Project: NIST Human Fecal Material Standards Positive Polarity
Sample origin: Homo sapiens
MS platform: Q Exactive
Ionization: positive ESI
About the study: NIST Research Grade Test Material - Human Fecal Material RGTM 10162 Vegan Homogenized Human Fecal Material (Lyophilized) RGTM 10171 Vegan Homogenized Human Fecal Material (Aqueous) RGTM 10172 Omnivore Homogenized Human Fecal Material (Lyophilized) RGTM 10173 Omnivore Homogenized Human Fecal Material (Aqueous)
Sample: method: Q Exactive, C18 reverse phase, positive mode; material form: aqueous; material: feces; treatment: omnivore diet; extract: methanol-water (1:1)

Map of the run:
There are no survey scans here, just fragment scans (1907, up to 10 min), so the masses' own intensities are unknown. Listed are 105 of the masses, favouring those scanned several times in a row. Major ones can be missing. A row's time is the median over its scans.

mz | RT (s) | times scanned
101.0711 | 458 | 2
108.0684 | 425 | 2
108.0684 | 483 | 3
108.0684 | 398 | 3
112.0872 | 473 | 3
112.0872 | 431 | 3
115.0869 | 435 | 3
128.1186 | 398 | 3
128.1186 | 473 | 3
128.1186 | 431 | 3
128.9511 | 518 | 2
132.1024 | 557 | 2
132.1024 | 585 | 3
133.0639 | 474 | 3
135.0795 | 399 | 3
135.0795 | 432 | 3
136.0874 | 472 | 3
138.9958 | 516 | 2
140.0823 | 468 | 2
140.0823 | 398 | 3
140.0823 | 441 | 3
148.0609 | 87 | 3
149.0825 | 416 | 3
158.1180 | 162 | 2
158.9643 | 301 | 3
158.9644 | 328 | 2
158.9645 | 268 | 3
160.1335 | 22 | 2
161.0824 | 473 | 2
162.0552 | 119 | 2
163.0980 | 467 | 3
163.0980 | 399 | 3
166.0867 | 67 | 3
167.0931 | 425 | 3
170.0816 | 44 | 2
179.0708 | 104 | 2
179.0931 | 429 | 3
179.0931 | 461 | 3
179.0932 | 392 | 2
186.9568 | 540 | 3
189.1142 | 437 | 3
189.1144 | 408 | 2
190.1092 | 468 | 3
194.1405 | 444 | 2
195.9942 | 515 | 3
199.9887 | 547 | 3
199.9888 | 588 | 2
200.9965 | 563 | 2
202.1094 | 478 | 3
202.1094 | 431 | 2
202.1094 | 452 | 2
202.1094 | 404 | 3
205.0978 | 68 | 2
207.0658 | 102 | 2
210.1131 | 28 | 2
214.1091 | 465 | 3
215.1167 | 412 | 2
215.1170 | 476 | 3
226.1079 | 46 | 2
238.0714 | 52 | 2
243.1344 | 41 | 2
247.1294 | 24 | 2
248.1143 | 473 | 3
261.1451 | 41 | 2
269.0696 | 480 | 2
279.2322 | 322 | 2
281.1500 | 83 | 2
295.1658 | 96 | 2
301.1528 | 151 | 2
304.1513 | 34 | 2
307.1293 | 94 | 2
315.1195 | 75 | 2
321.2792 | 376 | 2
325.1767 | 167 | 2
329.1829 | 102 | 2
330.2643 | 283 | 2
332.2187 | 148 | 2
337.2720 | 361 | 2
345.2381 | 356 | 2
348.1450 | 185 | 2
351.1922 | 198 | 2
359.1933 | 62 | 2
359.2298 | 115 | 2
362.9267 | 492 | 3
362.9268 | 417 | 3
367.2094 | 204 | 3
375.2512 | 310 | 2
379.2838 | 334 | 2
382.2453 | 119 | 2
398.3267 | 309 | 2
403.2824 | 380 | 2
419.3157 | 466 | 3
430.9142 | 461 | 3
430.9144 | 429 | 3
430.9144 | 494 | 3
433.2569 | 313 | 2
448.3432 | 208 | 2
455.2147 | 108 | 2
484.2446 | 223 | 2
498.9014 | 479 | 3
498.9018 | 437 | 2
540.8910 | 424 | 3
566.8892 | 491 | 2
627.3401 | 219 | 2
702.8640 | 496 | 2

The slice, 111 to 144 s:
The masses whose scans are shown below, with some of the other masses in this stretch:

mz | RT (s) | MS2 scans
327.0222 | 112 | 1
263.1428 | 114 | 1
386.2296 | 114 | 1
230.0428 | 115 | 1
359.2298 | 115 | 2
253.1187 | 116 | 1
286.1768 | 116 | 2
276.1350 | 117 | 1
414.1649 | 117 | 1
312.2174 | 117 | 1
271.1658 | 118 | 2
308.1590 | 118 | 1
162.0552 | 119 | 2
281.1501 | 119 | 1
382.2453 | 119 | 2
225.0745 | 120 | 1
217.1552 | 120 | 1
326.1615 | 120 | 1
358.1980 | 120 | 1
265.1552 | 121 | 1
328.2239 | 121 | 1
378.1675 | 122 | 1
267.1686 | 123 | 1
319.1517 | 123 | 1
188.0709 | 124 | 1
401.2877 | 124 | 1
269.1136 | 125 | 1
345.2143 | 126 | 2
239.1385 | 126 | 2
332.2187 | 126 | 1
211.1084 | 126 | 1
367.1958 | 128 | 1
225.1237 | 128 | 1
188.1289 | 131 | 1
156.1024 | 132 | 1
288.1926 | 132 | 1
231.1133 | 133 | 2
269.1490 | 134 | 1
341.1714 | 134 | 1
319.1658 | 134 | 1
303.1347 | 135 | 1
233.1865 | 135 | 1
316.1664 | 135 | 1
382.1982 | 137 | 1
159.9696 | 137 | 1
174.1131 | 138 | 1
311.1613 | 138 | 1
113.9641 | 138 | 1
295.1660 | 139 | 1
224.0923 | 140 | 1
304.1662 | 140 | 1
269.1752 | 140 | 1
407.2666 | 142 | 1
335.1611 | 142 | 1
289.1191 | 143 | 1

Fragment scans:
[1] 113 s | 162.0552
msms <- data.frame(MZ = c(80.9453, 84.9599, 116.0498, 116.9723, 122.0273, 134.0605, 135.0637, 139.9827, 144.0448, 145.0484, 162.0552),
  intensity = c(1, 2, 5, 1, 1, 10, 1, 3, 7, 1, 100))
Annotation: C9H8NO2+; most likely C9H7NO2 as [M+H]+. No structure assigned. (p = 0.96).
Assigned peaks: 116.0498 C8H6N+ (CH2O2 lost); 134.0605 C8H8NO+ (CO lost); 144.0448 C9H6NO+ (H2O lost); 162.0552 precursor

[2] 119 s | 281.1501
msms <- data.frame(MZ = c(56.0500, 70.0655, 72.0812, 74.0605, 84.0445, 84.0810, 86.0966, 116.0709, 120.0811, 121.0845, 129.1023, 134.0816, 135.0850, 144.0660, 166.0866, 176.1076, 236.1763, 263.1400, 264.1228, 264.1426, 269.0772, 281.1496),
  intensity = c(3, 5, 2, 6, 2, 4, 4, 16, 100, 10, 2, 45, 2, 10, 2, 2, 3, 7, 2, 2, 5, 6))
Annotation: C14H21N2O4+; most likely C14H20N2O4 as [M+H]+. No structure assigned. (p = 0.99). Likely class: Carboxylic acids and derivatives.
Assigned peaks: 70.0655 C4H8N+; 74.0605 C3H8NO+; 116.0709 C5H10NO2+; 120.0811 C8H10N+; 134.0816 C5H12NO3+; 144.0660 C6H10NO3+; 263.1400 C14H19N2O3+ (H2O lost); 281.1496 precursor
Candidates for C14H20N2O4 [M+H]+, with the chance of each: COC(=O)C(NC(=O)C(N)Cc1ccccc1)C(C)O (in silico) (21%); something else (79%)

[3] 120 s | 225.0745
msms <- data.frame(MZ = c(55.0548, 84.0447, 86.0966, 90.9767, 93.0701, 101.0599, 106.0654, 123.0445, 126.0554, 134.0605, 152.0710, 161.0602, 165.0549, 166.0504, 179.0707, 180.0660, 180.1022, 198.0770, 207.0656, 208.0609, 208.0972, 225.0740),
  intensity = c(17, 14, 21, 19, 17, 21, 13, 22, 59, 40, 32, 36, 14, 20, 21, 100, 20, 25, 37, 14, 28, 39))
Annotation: Small ions: 152.0710 C8H10NO2+, 123.0445 C7H7O2+, 106.0654 C7H8N+, 101.0599 C5H9O2+, 93.0701 C7H9+, 84.0447 C4H6NO+, 55.0548 C4H7+.

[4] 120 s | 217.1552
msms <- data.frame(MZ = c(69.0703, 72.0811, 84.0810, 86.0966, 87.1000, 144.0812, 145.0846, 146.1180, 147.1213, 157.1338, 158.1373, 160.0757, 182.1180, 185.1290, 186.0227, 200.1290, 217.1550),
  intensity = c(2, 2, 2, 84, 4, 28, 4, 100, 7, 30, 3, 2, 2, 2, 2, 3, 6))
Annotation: C10H21N2O3+; most likely C10H20N2O3 as [M+H]+. No structure assigned. (p = 0.97). Likely class: Carboxylic acids and derivatives.
Assigned peaks: 86.0966 C5H12N+; 146.1180 C7H16NO2+ (C3H5NO lost); 157.1338 C8H17N2O+ (C2H4O2 lost); 217.1550 precursor

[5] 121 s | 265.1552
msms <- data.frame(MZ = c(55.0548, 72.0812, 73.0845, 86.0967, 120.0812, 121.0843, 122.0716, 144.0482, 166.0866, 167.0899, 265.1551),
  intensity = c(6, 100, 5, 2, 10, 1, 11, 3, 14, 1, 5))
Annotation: Putatively Valylphenylalanine (C14H20N2O3, [M+H]+): c1ccccc1CC(NC(=O)C(N)C(C)C)C(=O)O.
Assigned peaks: 55.0548 C4H7+; 72.0812 C4H10N+ valine immonium; 86.0967 C5H12N+; 120.0812 C8H10N+ phenylalanine immonium; 166.0866 C9H12NO2+ (C5H9NO lost); 265.1551 precursor

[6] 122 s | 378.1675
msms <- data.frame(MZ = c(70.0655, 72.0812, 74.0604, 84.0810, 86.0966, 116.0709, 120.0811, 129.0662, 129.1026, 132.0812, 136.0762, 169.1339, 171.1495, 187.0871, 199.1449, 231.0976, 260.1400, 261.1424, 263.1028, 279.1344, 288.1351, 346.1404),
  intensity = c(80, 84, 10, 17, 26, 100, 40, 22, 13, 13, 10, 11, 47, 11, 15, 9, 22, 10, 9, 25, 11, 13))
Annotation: Likely Phe-Asp-Pro, NC(Cc1ccccc1)C(=O)NC(CC(=O)O)C(=O)N1CCCC1C(=O)O or a close isomer (C18H23N3O6, [M+H]+). (p = 0.73).
Assigned peaks: 70.0655 C4H8N+; 72.0812 C4H10N+; 74.0604 C3H8NO+; 84.0810 C5H10N+; 86.0966 C5H12N+; 116.0709 C5H10NO2+; 120.0811 C8H10N+; 129.0662 C5H9N2O2+; 129.1026 C6H13N2O+; 132.0812 C9H10N+; 136.0762 C8H10NO+; 169.1339 C9H17N2O+; 171.1495 C9H19N2O+; 187.0871 C11H11N2O+; 199.1449 C10H19N2O2+; 231.0976 C9H15N2O5+; 260.1400 C14H18N3O2+; 263.1028 C13H15N2O4+; 279.1344 C14H19N2O4+ (C4H5NO2 lost); 288.1351 C15H18N3O3+ (C3H6O3 lost); 346.1404 C17H20N3O5+ (CH4O lost)

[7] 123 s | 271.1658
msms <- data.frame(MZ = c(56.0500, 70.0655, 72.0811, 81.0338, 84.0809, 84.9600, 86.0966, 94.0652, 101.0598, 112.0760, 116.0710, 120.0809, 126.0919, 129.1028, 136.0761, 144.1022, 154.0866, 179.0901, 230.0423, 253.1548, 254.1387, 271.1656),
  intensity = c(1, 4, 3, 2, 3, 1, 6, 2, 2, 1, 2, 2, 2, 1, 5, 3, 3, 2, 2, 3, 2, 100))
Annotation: Tentative composition C13H23N2O4+. (p = 0.57).
Assigned peaks: 56.0500 C3H6N+; 70.0655 C4H8N+; 72.0811 C4H10N+; 81.0338 C5H5O+; 84.0809 C5H10N+; 86.0966 C5H12N+; 94.0652 C6H8N+; 101.0598 C5H9O2+; 112.0760 C6H10NO+; 116.0710 C5H10NO2+; 120.0809 C8H10N+; 126.0919 C7H12NO+; 129.1028 C6H13N2O+; 136.0761 C8H10NO+; 144.1022 C7H14NO2+; 154.0866 C8H12NO2+; 253.1548 C13H21N2O3+ (H2O lost); 254.1387 C13H20NO4+ (NH3 lost); 271.1656 precursor

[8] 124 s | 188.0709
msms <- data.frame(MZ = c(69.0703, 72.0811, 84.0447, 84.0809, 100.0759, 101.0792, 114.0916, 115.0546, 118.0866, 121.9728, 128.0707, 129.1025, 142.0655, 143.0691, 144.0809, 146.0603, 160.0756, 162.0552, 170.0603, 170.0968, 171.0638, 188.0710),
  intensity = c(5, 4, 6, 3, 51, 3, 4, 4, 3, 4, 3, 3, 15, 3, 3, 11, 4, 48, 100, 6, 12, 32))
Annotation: The ion is C11H10NO2+. May be an in-source fragment. (p = 0.99).
Assigned peaks: 84.0447 C4H6NO+; 142.0655 C10H8N+ (CH2O2 lost); 146.0603 C9H8NO+ (C2H2O lost); 162.0552 C9H8NO2+ (C2H2 lost); 170.0603 C11H8NO+ (H2O lost); 188.0710 precursor

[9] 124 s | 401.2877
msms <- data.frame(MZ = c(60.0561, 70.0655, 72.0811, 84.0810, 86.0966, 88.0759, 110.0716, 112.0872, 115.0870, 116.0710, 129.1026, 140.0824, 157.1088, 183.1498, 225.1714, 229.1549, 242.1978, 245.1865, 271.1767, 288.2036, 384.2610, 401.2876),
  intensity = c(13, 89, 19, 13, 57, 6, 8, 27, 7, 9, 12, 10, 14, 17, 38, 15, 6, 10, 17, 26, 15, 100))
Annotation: C18H37N6O4+; most likely C18H36N6O4 as [M+H]+. No structure assigned. (p = 0.98).
Assigned peaks: 70.0655 C4H8N+; 72.0811 C4H10N+; 84.0810 C5H10N+; 86.0966 C5H12N+; 88.0759 C4H10NO+; 110.0716 C5H8N3+; 112.0872 C5H10N3+; 115.0870 C5H11N2O+; 116.0710 C5H10NO2+; 129.1026 C6H13N2O+; 140.0824 C6H10N3O+; 157.1088 C6H13N4O+; 183.1498 C10H19N2O+; 225.1714 C11H21N4O+; 229.1549 C11H21N2O3+; 242.1978 C11H24N5O+; 245.1865 C12H25N2O3+; 271.1767 C12H23N4O3+; 288.2036 C12H26N5O3+; 384.2610 C18H34N5O4+ (NH3 lost); 401.2876 precursor
Candidates for C18H36N6O4 [M+H]+, with the chance of each: Arg-Ile-Ile, CCC(C)C(NC(=O)C(NC(=O)C(N)CCCN=C(N)N)C(C)CC)C(=O)O (8%); Arg-Ile-Leu, CCC(C)C(NC(=O)C(N)CCCN=C(N)N)C(=O)NC(CC(C)C)C(=O)O (4%); Arg-Leu-Ile, CCC(C)C(NC(=O)C(CC(C)C)NC(=O)C(N)CCCN=C(N)N)C(=O)O (4%); something else (84%)

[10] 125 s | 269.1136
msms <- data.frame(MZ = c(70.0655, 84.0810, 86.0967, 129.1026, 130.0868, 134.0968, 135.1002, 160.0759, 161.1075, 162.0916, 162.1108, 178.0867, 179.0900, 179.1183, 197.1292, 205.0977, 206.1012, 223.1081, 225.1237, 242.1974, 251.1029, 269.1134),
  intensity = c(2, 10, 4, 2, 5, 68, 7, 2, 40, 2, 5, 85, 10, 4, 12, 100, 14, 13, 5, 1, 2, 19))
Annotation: C12H17N2O5+; most likely C12H16N2O5 as [M+H]+. No structure assigned. (p = 0.99).
Assigned peaks: 84.0810 C5H10N+; 130.0868 C6H12NO2+; 134.0968 C9H12N+; 161.1075 C10H13N2+; 178.0867 C10H12NO2+ (C2H5NO3 lost); 197.1292 C10H17N2O2+ (C2O3 lost); 205.0977 C11H13N2O2+ (CH2O2 + H2O lost); 223.1081 C11H15N2O3+ (CH2O2 lost); 225.1237 C11H17N2O3+ (CO2 lost); 269.1134 precursor
Candidates for C12H16N2O5 [M+H]+, with the chance of each: NC(CCCCn1c(C=O)ccc1C(=O)O)C(=O)O (in silico) (18%); something else (82%)

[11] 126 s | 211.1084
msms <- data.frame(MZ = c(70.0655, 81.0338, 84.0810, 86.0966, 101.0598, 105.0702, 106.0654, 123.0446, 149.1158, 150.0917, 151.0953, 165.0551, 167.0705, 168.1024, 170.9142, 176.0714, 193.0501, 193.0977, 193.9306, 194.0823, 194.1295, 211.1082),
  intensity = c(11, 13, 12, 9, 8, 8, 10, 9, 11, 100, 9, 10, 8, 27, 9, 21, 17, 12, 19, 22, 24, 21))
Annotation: Tentative composition C10H15N2O3+. (p = 0.83).
Assigned peaks: 70.0655 C4H8N+; 81.0338 C5H5O+; 84.0810 C5H10N+; 86.0966 C5H12N+; 101.0598 C5H9O2+; 105.0702 C8H9+; 106.0654 C7H8N+; 123.0446 C7H7O2+ (C3H8N2O lost); 150.0917 C9H12NO+ (CH3NO2 lost); 165.0551 C9H9O3+ (CH6N2 lost); 167.0705 C9H11O3+ (CH4N2 lost); 168.1024 C9H14NO2+ (HNCO lost); 176.0714 C10H10NO2+ (H2O + NH3 lost); 193.0977 C10H13N2O2+ (H2O lost); 194.0823 C10H12NO3+ (NH3 lost); 211.1082 precursor

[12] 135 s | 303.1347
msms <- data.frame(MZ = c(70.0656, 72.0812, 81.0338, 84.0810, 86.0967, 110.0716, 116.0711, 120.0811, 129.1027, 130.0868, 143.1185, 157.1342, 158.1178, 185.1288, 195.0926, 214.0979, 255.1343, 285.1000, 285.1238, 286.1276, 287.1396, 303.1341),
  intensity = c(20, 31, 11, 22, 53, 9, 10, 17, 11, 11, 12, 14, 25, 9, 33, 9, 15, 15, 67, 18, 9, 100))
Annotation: Tentative composition C16H19N2O4+. A better scan would help confirm this. (p = 0.90).
Assigned peaks: 70.0656 C4H8N+; 72.0812 C4H10N+; 81.0338 C5H5O+; 84.0810 C5H10N+; 86.0967 C5H12N+; 116.0711 C5H10NO2+; 120.0811 C8H10N+; 129.1027 C6H13N2O+; 130.0868 C6H12NO2+; 195.0926 C13H11N2+; 285.1000 C16H15NO4+•; 285.1238 C16H17N2O3+ (H2O lost); 303.1341 precursor

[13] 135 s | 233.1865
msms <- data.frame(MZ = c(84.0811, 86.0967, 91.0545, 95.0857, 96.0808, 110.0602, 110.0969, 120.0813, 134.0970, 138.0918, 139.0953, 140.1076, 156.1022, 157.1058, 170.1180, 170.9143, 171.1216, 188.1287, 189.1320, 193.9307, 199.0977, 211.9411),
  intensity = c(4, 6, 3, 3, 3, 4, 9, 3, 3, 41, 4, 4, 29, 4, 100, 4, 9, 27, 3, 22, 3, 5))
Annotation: C11H25N2O3+; most likely C11H21NO3 as [M+NH4]+. No structure assigned. (p = 0.79).
Assigned peaks: 86.0967 C5H12N+; 110.0969 C7H12N+; 138.0918 C8H12NO+; 140.1076 C8H14NO+; 156.1022 C8H14NO2+; 170.1180 C9H16NO2+; 188.1287 C9H18NO3+ (C2H7N lost)

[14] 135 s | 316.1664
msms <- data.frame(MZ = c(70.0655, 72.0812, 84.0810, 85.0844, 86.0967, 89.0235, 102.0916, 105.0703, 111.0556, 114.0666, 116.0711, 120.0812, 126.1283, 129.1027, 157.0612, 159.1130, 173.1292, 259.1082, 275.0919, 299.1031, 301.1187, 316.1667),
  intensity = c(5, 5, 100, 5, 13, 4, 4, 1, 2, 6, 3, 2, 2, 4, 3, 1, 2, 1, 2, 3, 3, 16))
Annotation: Tentative composition C17H22N3O3+. Another ion of the same compound would help confirm this. (p = 0.79).
Assigned peaks: 70.0655 C4H8N+; 72.0812 C4H10N+; 84.0810 C5H10N+; 86.0967 C5H12N+; 89.0235 C3H5O3+; 114.0666 C4H8N3O+; 316.1667 precursor

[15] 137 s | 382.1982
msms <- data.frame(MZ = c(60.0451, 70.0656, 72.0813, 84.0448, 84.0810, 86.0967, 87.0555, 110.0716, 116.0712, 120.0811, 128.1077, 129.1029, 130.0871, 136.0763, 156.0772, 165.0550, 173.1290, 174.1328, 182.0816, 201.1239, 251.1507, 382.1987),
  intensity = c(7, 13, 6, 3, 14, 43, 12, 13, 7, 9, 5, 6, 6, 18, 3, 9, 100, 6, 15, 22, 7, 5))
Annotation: C18H28N3O6+; most likely C18H27N3O6 as [M+H]+. No structure assigned. (p = 0.99). Likely class: Polypeptides.
Assigned peaks: 60.0451 C2H6NO+; 70.0656 C4H8N+; 72.0813 C4H10N+; 84.0810 C5H10N+; 86.0967 C5H12N+; 87.0555 C3H7N2O+; 110.0716 C5H8N3+; 116.0712 C5H10NO2+; 120.0811 C8H10N+; 128.1077 C7H14NO+; 129.1029 C6H13N2O+; 130.0871 C6H12NO2+; 136.0763 C8H10NO+; 165.0550 C9H9O3+; 173.1290 C8H17N2O2+; 182.0816 C9H12NO3+; 201.1239 C9H17N2O3+; 251.1507 C11H23O6+; 382.1987 precursor

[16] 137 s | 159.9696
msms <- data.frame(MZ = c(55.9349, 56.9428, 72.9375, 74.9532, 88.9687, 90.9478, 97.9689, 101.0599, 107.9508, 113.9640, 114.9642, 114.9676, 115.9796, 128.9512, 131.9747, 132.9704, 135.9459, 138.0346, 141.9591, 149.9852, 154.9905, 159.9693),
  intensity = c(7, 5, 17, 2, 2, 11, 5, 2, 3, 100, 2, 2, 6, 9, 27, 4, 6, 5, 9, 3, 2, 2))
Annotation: Reads as inorganic or metal-containing ion. (p = 0.80)

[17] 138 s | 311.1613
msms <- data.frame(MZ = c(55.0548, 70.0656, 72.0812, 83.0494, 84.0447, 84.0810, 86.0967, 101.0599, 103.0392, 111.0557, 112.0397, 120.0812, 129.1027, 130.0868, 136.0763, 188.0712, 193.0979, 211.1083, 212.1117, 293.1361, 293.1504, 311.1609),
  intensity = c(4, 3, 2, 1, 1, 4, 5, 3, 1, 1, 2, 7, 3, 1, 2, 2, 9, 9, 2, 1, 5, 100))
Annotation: Tentative composition C15H23N2O5+. The call may need more than this one scan. (p = 0.61).
Assigned peaks: 55.0548 C4H7+; 70.0656 C4H8N+; 72.0812 C4H10N+; 83.0494 C5H7O+; 84.0447 C4H6NO+; 84.0810 C5H10N+; 86.0967 C5H12N+; 101.0599 C5H9O2+; 103.0392 C4H7O3+; 111.0557 C5H7N2O+; 112.0397 C5H6NO2+; 120.0812 C8H10N+; 129.1027 C6H13N2O+; 130.0868 C6H12NO2+; 136.0763 C8H10NO+; 193.0979 C10H13N2O2+; 211.1083 C10H15N2O3+; 293.1504 C15H21N2O4+ (H2O lost); 311.1609 precursor

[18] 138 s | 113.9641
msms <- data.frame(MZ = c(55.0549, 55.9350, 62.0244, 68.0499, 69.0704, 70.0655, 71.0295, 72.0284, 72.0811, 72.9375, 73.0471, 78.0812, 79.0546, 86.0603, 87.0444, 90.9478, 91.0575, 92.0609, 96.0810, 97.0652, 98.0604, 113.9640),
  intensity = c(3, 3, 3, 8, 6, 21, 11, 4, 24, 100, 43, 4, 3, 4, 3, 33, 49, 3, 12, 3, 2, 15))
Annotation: Probably not a sample metabolite as such: iron adduct ion, FeC2H4NO+. (p = 0.97)

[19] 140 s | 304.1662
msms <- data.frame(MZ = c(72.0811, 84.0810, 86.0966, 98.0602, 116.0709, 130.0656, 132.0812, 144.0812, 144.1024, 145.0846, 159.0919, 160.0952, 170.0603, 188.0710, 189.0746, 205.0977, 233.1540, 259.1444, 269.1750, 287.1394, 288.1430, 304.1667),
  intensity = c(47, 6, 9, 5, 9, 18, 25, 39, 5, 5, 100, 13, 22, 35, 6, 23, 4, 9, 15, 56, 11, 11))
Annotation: Likely Val-trp, CC(C)C(N)C(=O)NC(Cc1c[nH]c2ccccc12)C(=O)O or a close isomer (C16H21N3O3, [M+H]+). (p = 0.73).
Assigned peaks: 72.0811 C4H10N+; 84.0810 C5H10N+; 86.0966 C5H12N+; 98.0602 C5H8NO+; 116.0709 C5H10NO2+; 130.0656 C9H8N+; 132.0812 C9H10N+; 144.0812 C10H10N+; 144.1024 C7H14NO2+; 159.0919 C10H11N2+; 170.0603 C11H8NO+; 188.0710 C11H10NO2+; 205.0977 C11H13N2O2+ (C5H9NO lost); 233.1540 C15H21O2+ (CHN3O lost); 259.1444 C15H19N2O2+ (CH3NO lost); 287.1394 C16H19N2O3+ (NH3 lost); 304.1667 precursor

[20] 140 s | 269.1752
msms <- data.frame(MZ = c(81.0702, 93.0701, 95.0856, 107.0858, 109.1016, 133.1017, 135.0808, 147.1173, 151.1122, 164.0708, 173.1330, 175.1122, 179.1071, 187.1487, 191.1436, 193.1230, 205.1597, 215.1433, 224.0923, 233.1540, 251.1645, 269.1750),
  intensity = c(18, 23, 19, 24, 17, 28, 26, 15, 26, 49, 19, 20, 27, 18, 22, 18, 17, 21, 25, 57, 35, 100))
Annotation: Neutral losses: H2O to 251.1645, 2 H2O to 233.1540, 3 H2O to 215.1433, CH2O2 + H2O to 205.1597. Small ions: 151.1122 C10H15O+, 147.1173 C11H15+, 135.0808 C9H11O+, 133.1017 C10H13+, 109.1016 C8H13+, 107.0858 C8H11+, 95.0856 C7H11+, 93.0701 C7H9+, 81.0702 C6H9+.

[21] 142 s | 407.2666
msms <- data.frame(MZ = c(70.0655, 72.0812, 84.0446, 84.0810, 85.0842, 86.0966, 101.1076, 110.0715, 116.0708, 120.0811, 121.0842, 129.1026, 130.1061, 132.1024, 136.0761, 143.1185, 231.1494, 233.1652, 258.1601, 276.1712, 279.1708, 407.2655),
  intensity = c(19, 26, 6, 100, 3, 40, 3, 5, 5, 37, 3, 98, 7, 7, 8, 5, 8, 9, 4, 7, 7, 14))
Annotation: C21H35N4O4+; most likely C21H34N4O4 as [M+H]+. No structure assigned. (p = 0.97).
Assigned peaks: 70.0655 C4H8N+; 72.0812 C4H10N+; 84.0446 C4H6NO+; 84.0810 C5H10N+; 86.0966 C5H12N+; 110.0715 C5H8N3+; 116.0708 C5H10NO2+; 120.0811 C8H10N+; 129.1026 C6H13N2O+; 132.1024 C6H14NO2+; 136.0761 C8H10NO+; 143.1185 C7H15N2O+; 231.1494 C14H19N2O+; 233.1652 C14H21N2O+; 276.1712 C15H22N3O2+; 279.1708 C15H23N2O3+; 407.2655 precursor
Candidates for C21H34N4O4 [M+H]+, with the chance of each: Lys-Leu-Phe, CC(C)CC(NC(=O)C(N)CCCCN)C(=O)NC(Cc1ccccc1)C(=O)O (17%); Lys-Ile-Phe, CCC(C)C(NC(=O)C(N)CCCCN)C(=O)NC(Cc1ccccc1)C(=O)O (12%); Leu-Lys-Phe, CC(C)CC(N)C(=O)NC(CCCCN)C(=O)NC(Cc1ccccc1)C(=O)O (5%); something else (66%)

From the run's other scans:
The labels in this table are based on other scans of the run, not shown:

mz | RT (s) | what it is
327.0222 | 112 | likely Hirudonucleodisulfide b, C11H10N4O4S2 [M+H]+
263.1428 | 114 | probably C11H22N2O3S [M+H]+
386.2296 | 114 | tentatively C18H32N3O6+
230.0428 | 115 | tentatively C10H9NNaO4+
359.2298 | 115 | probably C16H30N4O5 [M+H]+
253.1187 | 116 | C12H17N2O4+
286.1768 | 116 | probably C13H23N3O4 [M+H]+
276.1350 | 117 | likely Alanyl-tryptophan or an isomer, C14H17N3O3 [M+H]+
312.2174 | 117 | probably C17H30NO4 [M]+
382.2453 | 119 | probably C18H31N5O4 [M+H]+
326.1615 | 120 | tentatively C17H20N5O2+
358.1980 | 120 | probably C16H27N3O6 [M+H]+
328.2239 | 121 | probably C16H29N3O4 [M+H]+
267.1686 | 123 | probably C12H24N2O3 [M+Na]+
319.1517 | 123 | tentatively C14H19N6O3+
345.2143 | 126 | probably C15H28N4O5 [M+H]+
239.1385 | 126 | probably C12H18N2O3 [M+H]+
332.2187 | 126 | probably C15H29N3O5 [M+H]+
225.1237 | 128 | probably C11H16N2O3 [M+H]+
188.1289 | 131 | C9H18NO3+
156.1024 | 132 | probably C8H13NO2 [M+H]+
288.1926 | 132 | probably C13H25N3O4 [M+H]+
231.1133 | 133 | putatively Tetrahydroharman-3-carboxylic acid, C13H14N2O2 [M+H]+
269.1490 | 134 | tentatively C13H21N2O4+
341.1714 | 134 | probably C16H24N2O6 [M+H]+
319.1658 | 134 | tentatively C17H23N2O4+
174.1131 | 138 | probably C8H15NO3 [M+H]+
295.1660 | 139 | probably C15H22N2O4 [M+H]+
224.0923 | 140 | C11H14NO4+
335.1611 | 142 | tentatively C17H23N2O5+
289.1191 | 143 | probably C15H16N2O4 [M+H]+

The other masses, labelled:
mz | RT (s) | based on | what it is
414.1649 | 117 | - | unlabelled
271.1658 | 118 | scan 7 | tentatively C13H23N2O4+
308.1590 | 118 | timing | probably [M+Na]+ of the molecule that gives 286.1768 (C13H23N3O4)
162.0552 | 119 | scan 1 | probably C9H7NO2 [M+H]+
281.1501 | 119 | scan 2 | probably C14H20N2O4 [M+H]+
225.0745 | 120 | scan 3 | unlabelled
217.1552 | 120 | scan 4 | probably C10H20N2O3 [M+H]+
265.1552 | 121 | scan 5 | putatively Valylphenylalanine, C14H20N2O3 [M+H]+
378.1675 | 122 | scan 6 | likely Phe-Asp-Pro or an isomer, C18H23N3O6 [M+H]+
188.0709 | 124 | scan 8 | C11H10NO2+
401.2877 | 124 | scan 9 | probably C18H36N6O4 [M+H]+
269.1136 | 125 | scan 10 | probably C12H16N2O5 [M+H]+
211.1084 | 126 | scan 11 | tentatively C10H15N2O3+
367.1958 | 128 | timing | probably [M+Na]+ of the molecule that gives 345.2143 (C15H28N4O5)
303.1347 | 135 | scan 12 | tentatively C16H19N2O4+
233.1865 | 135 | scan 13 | probably C11H21NO3 [M+NH4]+
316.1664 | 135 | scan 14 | tentatively C17H22N3O3+
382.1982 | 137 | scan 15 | probably C18H27N3O6 [M+H]+
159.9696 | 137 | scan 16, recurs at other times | probably an inorganic or metal-containing ion (perhaps background, or a peak's tail)
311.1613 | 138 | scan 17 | tentatively C15H23N2O5+
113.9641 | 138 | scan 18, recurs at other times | probably an iron adduct ion (perhaps background, or a peak's tail)
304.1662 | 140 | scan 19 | likely Val-trp or an isomer, C16H21N3O3 [M+H]+
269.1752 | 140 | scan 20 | unlabelled
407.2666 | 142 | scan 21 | probably C21H34N4O4 [M+H]+

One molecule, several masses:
- At 116 s, 2 masses probably come from one molecule, C13H23N3O4: 286.1768 [M+H]+ and 308.1590 [M+Na]+.
- At 126 s, 2 masses probably come from one molecule, C15H28N4O5: 345.2143 [M+H]+ and 367.1958 [M+Na]+.